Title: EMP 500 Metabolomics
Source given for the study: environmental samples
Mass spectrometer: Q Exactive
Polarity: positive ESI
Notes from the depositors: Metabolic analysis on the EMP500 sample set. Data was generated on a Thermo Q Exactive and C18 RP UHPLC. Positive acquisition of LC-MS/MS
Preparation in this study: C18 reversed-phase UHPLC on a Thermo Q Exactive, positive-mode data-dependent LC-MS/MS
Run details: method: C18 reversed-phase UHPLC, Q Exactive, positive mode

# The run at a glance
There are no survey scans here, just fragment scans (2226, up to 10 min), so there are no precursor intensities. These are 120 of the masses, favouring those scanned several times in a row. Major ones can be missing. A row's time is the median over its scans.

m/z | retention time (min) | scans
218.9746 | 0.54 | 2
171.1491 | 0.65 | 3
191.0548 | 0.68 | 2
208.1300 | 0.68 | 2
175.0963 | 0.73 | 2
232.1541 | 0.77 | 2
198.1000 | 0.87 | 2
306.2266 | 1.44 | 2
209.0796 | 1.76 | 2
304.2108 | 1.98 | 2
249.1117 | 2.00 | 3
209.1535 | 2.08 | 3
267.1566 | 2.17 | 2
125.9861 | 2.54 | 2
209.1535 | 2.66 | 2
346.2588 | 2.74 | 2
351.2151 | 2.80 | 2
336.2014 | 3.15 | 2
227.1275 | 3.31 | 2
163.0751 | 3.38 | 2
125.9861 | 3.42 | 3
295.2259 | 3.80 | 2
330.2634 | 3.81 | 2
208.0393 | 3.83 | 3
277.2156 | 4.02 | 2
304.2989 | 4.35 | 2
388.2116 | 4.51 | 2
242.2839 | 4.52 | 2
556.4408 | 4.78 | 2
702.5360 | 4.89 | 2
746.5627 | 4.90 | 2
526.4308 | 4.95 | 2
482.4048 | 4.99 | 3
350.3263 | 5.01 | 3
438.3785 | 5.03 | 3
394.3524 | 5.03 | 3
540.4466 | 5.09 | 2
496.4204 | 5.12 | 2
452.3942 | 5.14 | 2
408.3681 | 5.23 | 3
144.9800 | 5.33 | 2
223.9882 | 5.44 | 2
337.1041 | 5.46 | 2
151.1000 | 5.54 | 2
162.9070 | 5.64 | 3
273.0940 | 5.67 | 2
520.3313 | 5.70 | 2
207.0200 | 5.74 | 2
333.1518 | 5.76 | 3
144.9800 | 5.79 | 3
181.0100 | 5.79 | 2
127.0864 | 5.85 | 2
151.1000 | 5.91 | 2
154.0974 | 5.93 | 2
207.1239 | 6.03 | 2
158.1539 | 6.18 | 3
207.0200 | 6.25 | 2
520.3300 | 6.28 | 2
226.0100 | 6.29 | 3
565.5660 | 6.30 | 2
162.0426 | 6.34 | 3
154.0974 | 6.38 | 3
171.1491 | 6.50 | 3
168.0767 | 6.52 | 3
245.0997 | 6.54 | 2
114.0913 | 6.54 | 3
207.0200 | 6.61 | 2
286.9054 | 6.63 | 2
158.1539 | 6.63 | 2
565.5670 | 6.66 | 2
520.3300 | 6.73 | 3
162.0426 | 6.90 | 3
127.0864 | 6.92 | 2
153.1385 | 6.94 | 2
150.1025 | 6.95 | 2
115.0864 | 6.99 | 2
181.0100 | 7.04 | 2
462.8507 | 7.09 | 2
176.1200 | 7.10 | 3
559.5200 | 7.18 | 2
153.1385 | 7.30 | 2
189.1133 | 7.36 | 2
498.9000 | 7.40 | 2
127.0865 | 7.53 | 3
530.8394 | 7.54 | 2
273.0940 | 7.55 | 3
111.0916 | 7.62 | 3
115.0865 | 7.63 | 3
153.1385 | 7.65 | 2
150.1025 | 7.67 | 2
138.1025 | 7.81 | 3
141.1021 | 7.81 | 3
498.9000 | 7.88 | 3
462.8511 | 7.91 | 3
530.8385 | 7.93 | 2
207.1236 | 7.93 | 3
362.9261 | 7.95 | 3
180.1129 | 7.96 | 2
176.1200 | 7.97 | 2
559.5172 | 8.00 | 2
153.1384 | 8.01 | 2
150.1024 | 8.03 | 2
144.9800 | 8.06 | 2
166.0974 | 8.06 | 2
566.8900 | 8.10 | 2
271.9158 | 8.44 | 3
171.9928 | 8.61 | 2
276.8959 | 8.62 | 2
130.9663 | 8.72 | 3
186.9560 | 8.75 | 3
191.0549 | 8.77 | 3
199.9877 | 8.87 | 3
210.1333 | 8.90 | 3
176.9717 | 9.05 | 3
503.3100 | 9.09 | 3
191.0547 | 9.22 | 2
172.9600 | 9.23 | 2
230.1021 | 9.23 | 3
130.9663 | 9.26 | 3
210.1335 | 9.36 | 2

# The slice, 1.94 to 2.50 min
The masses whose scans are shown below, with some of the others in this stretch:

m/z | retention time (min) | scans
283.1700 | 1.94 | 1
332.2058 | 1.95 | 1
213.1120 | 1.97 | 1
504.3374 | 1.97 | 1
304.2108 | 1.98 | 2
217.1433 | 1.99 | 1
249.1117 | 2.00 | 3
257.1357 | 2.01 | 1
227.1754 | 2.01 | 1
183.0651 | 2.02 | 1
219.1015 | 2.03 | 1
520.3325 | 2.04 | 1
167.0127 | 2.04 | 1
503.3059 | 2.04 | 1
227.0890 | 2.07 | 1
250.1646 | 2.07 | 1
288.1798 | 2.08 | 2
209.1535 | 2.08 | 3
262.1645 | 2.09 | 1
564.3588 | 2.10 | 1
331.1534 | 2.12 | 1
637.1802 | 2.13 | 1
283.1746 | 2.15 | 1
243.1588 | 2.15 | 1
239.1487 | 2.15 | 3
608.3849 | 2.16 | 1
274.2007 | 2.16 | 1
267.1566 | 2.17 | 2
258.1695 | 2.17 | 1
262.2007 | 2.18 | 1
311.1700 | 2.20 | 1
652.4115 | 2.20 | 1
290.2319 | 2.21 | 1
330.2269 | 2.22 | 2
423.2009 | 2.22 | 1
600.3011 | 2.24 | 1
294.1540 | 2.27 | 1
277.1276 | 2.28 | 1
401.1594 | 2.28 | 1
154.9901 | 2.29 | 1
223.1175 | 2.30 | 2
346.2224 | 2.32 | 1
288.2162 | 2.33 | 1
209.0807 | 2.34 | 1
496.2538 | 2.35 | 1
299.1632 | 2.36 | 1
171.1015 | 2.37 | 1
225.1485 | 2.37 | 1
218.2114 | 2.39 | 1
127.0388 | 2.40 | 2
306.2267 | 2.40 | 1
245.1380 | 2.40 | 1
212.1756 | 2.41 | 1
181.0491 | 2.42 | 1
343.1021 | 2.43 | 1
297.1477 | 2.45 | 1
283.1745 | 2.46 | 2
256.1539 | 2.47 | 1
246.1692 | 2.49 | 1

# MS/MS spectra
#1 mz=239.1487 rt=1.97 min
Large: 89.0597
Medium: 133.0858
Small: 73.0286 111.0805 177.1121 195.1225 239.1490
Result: Composition C10H23O6+; not identified further. Likely class: Organooxygen compounds.

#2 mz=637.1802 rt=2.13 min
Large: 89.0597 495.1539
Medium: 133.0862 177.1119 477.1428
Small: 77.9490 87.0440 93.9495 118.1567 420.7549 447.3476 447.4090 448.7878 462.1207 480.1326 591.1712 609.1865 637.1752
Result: Tentative formulas, best first: C22H37O21+ 0.64; C35H29N2O10+ 0.34. The first would be C22H36O21 as [M+H]+. Assuming C22H37O21+: fragment formulas: 609.1865 C21H37O20+, 495.1539 C16H31O17+, 477.1428 C16H29O16+, 177.1119 C8H17O4+, 89.0597 C4H9O2+, 87.0440 C4H7O2+.

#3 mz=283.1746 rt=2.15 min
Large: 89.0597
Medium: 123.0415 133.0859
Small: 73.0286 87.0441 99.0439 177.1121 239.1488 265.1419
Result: Assigned ions: 239.1488 C10H23O6+, 89.0597 C4H9O2+, 87.0441 C4H7O2+. C12H26O7, [M+H]+: Hexaethylene glycol or an isomer (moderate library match). OCCOCCOCCOCCOCCOCCO

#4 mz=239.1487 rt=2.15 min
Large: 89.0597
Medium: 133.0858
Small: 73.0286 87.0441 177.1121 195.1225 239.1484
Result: Composition C10H23O6+; not identified further. May be an in-source fragment.

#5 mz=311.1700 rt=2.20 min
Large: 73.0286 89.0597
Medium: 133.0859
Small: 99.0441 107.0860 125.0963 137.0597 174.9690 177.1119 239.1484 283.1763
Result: Peaks explained: 177.1119 C8H17O4+, 89.0597 C4H9O2+, 73.0286 C3H5O2+. C13H27O8+; most likely C13H26O8 as [M+H]+. No structure assigned. Likely class: Carboxylic acids and derivatives.
Candidates for C13H26O8 [M+H]+, with the chance of each:
  O=COCCOCCOCCOCCOCCOCCO, p=0.57
  O=C(O)CCOCCOCCOCCOCCOCCO, p=0.03
  other, p=0.40

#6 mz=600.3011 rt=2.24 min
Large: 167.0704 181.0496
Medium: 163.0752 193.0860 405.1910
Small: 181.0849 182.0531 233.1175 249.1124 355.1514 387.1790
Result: Assigned product ions: 405.1910 C22H29O7+, 181.0496 C9H9O4+, 167.0704 C9H11O3+. Tentative composition C29H46NO12+.

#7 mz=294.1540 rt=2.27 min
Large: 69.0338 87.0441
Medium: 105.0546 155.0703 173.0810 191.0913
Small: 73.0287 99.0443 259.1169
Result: Fragments: 173.0810 C8H13O4+, 87.0441 C4H7O2+, 69.0338 C4H5O+. [M+NH4]+ of C12H20O7, probably 3R-[3R-(3R-Hydroxybutyryloxy)-butyryloxy)buteric acid, CC(O)CC(=O)OC(C)CC(=O)OC(C)CC(=O)O.
Candidates for C12H20O7 [M+NH4]+, with the chance of each:
  3R-[3R-(3R-Hydroxybutyryloxy)-butyryloxy)buteric acid, CC(O)CC(=O)OC(C)CC(=O)OC(C)CC(=O)O, p=0.71
  2-[3-(4-hydroxybutanoyloxy)butanoyloxy]butanoic acid, CCC(OC(=O)CC(C)OC(=O)CCCO)C(=O)O, p=0.04
  other, p=0.25

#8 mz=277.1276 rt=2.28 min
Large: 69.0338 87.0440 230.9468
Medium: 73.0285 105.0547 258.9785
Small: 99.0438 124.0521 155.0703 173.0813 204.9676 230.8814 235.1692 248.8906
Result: Elutes with scan 7, and together they fit one molecule, C12H20O7, as [M+NH4]+ there and [M+H]+ here. Peaks explained: 173.0813 C8H13O4+, 155.0703 C8H11O3+, 105.0547 C4H9O3+, 87.0440 C4H7O2+, 73.0285 C3H5O2+, 69.0338 C4H5O+. [M+H]+ of C12H20O7, probably 3R-[3R-(3R-Hydroxybutyryloxy)-butyryloxy)buteric acid, CC(O)CC(=O)OC(C)CC(=O)OC(C)CC(=O)O.
Candidates for C12H20O7 [M+H]+, with the chance of each:
  3R-[3R-(3R-Hydroxybutyryloxy)-butyryloxy)buteric acid, CC(O)CC(=O)OC(C)CC(=O)OC(C)CC(=O)O, p=0.71
  other, p=0.29

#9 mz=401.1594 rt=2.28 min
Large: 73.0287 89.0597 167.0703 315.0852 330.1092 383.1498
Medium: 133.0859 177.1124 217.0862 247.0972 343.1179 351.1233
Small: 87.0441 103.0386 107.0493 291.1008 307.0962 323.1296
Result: Reads as calcium adduct ion (CaC16H29N2O7+).

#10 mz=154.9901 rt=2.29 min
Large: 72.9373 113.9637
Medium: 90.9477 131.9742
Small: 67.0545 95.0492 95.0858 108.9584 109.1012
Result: Reads as inorganic or metal-containing ion.

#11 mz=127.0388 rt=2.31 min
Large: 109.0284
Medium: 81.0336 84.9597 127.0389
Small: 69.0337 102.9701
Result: Assigned ions: 109.0284 C6H5O2+, 81.0336 C5H5O+, 69.0337 C4H5O+. Composition C6H7O3+; not identified further.

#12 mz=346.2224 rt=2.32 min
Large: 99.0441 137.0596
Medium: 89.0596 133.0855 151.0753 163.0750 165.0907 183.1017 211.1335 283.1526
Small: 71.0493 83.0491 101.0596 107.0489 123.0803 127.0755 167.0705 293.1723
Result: Assigned product ions: 163.0750 C10H11O2+, 137.0596 C8H9O2+, 99.0441 C5H7O2+. C17H32NO6+; most likely C17H28O6 as [M+NH4]+. No structure assigned.

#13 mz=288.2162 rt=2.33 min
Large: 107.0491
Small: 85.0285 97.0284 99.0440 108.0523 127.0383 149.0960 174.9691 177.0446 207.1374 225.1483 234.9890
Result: Peaks explained: 225.1483 C13H21O3+, 107.0491 C7H7O+. Tentative composition C15H30NO4+.

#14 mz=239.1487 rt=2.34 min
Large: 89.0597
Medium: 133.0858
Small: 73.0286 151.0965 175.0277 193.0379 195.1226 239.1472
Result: Fragments: 195.1226 C8H19O5+, 89.0597 C4H9O2+, 73.0286 C3H5O2+. Composition C10H23O6+; not identified further. May be an in-source fragment.

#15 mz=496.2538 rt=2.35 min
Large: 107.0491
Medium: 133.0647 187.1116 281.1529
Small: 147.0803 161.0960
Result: Fragments: 187.1116 C13H15O+, 133.0647 C9H9O+, 107.0491 C7H7O+. [M+NH4]+ of C25H34O9; a weak lead is OCC1OC(OC(CCc2ccc(O)cc2)CC(O)CCc2ccc(O)cc2)C(O)C(O)C1O or something close to it.

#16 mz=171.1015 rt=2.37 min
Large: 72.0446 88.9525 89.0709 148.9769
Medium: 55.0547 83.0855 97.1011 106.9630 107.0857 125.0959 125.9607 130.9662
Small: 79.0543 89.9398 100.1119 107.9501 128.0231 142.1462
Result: Assigned ions: 83.0855 C6H11+, 55.0547 C4H7+. Composition C9H15O3+; not identified further. Some main peaks are unassigned, so the spectrum may be mixed.

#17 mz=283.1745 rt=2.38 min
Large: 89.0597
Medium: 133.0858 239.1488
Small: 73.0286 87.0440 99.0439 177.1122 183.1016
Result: Assigned ions: 239.1488 C10H23O6+, 177.1122 C8H17O4+, 89.0597 C4H9O2+, 87.0440 C4H7O2+. C12H26O7, [M+H]+: Hexaethylene glycol or an isomer (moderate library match). OCCOCCOCCOCCOCCOCCO

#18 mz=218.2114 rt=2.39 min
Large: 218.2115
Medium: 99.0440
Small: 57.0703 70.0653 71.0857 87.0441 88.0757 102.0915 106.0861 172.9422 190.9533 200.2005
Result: Fragments: 200.2005 C12H26NO+, 87.0441 C4H7O2+, 71.0857 C5H11+, 57.0703 C4H9+. Composition C12H28NO2+; not identified further.

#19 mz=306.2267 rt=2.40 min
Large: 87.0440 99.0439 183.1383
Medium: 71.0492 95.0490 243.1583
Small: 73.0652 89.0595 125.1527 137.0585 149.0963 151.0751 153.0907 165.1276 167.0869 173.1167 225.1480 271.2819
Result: Tentative composition C15H32NO5+. A better scan would help confirm this.

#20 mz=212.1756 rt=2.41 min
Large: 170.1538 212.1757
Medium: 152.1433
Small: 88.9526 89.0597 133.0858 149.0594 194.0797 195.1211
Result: Fragments: 170.1538 C10H20NO+, 152.1433 C10H18N+. Tentative composition C11H22N3O+.
Candidates for C11H21N3O [M+H]+, with the chance of each:
  6-epi-monanchorin, CCCCCC1OC2CCC1NC(=N)N2, p=0.05
  N=C(N)OCC1CCCN2CCCCC12 (in silico), p=0.05
  other, p=0.90

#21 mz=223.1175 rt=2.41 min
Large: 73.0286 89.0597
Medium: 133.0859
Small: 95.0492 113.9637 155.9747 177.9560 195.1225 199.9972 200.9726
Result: Fragment formulas: 195.1225 C8H19O5+, 95.0492 C6H7O+, 89.0597 C4H9O2+, 73.0286 C3H5O2+. [M+H]+ of C9H18O6; a weak lead is 2-[2-[2-(2-hydroxyethoxy)ethoxy]ethoxy]ethyl formate, O=COCCOCCOCCOCCO or something close to it.
Candidates for C9H18O6 [M+H]+, with the chance of each:
  2-[2-[2-(2-hydroxyethoxy)ethoxy]ethoxy]ethyl formate, O=COCCOCCOCCOCCO, p=0.43
  other, p=0.57

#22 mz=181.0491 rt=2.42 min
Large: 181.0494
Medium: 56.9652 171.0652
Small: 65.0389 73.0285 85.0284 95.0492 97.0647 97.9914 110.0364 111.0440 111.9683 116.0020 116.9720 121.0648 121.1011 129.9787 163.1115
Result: Fragments: 111.0440 C6H7O2+, 95.0492 C6H7O+, 85.0284 C4H5O2+, 65.0389 C5H5+. Composition C9H9O4+; not identified further.

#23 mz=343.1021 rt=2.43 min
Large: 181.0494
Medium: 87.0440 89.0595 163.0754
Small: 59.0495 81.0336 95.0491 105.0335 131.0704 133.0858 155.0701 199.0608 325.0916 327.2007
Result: Assigned product ions: 181.0494 C9H9O4+, 163.0754 C10H11O2+, 87.0440 C4H7O2+. [M+H-H2O]+ of C15H20O10; a weak lead is COc1cc(C(=O)OCC2OC(O)C(O)C(O)C2O)cc(OC)c1O or something close to it.
Candidates, with the chance of each:
  COc1cc(C(=O)OCC2OC(O)C(O)C(O)C2O)cc(OC)c1O as [M+H-H2O]+, p=0.44
  Benzoic acid + 1O, 2MeO, O-Hex, COc1cc(C(=O)OC2OC(CO)C(O)C(O)C2O)cc(OC)c1O as [M+H-H2O]+, p=0.09
  COc1cc2cc(OC)c1OC1OC(COC2=O)C(O)C(O)C1O as [M+H]+, p=0.03
  other, p=0.44

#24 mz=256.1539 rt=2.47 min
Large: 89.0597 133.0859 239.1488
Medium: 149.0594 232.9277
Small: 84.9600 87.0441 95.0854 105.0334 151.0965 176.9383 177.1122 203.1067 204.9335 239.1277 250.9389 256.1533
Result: C13H22NO4+; most likely C13H18O4 as [M+NH4]+. No structure assigned. A better scan would help confirm this.

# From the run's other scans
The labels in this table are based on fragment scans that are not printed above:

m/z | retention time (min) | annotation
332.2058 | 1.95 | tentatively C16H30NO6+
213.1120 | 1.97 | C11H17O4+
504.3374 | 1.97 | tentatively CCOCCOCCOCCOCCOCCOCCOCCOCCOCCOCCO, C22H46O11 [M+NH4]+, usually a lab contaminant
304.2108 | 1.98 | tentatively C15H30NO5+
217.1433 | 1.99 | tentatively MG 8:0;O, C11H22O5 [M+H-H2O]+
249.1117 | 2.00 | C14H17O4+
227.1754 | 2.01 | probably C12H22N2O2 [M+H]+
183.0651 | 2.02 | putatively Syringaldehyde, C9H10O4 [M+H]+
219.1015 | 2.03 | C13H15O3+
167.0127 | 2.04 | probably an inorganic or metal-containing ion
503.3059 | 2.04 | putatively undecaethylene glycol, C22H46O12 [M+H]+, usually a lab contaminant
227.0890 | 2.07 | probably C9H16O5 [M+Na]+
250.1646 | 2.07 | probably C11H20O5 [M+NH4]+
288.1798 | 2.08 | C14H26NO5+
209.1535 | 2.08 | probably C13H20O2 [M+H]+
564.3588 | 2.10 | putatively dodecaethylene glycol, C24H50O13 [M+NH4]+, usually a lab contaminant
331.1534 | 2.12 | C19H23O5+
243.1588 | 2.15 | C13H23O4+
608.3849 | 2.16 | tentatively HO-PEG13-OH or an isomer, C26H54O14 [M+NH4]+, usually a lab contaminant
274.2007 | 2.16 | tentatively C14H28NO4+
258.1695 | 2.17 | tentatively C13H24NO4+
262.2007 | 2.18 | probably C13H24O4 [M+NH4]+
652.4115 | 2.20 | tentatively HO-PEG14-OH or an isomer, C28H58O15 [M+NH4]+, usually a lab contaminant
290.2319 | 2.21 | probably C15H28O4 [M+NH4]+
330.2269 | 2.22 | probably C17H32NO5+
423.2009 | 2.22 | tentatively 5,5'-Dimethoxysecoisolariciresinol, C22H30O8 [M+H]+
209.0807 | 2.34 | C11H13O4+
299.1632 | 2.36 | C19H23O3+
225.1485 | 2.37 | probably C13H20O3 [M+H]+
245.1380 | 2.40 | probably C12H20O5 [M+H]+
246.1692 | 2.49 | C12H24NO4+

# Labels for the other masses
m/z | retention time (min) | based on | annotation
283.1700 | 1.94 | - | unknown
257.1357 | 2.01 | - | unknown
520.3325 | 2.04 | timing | probably [M+NH4]+ of the molecule that gives 503.3059 (putatively undecaethylene glycol), usually a lab contaminant
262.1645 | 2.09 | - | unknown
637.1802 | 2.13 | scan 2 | unknown
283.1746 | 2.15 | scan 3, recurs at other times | tentatively Hexaethylene glycol or an isomer, C12H26O7 [M+H]+, usually a lab contaminant (perhaps background, or a peak's tail)
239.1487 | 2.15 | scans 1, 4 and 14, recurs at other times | C10H23O6+ (perhaps background, or a peak's tail)
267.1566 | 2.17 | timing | probably [M+Na]+ of the molecule that gives 262.2007 (C13H24O4)
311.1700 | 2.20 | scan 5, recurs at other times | probably C13H26O8 [M+H]+ (perhaps background, or a peak's tail)
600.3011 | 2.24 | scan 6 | tentatively C29H46NO12+
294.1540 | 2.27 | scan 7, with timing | probably [M+NH4]+ of the molecule that gives 277.1276 (C12H20O7)
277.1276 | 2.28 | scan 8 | likely 3R-[3R-(3R-Hydroxybutyryloxy)-butyryloxy)buteric acid, C12H20O7 [M+H]+
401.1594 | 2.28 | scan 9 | probably a calcium adduct ion
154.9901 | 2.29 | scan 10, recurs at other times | probably an inorganic or metal-containing ion (perhaps background, or a peak's tail)
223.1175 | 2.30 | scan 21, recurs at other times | tentatively 2-[2-[2-(2-hydroxyethoxy)ethoxy]ethoxy]ethyl formate or an isomer, C9H18O6 [M+H]+, usually a lab contaminant (perhaps background, or a peak's tail)
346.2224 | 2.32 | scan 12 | probably C17H28O6 [M+NH4]+
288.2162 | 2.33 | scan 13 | tentatively C15H30NO4+
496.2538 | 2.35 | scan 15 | tentatively OCC1OC(OC(CCc2ccc(O)cc2)CC(O)CCc2ccc(O)cc2)C(O)C(O)C1O or an isomer, C25H34O9 [M+NH4]+
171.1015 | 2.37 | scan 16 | probably C9H15O3+ (the spectrum may be mixed)
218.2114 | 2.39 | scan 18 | C12H28NO2+
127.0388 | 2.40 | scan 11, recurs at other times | C6H7O3+ (perhaps background, or a peak's tail)
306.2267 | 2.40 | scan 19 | tentatively C15H32NO5+
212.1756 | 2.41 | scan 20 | tentatively C11H22N3O+
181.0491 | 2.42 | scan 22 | probably C9H9O4+
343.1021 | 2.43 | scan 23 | tentatively COc1cc(C(=O)OCC2OC(O)C(O)C(O)C2O)cc(OC)c1O or an isomer, C15H20O10 [M+H-H2O]+
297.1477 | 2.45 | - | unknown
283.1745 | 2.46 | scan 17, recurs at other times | tentatively Hexaethylene glycol or an isomer, C12H26O7 [M+H]+, usually a lab contaminant (perhaps background, or a peak's tail)
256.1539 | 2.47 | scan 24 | probably C13H18O4 [M+NH4]+

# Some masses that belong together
- At 2.04 min, 2 masses probably come from one molecule, putatively undecaethylene glycol (C22H46O12), usually a lab contaminant: 503.3059 [M+H]+ and 520.3325 [M+NH4]+.
- At 2.18 min, 2 masses probably come from one molecule, C13H24O4: 262.2007 [M+NH4]+ and 267.1566 [M+Na]+.
- At 2.28 min, 2 masses probably come from one molecule, likely 3R-[3R-(3R-Hydroxybutyryloxy)-butyryloxy)buteric acid (C12H20O7): 277.1276 [M+H]+ and 294.1540 [M+NH4]+.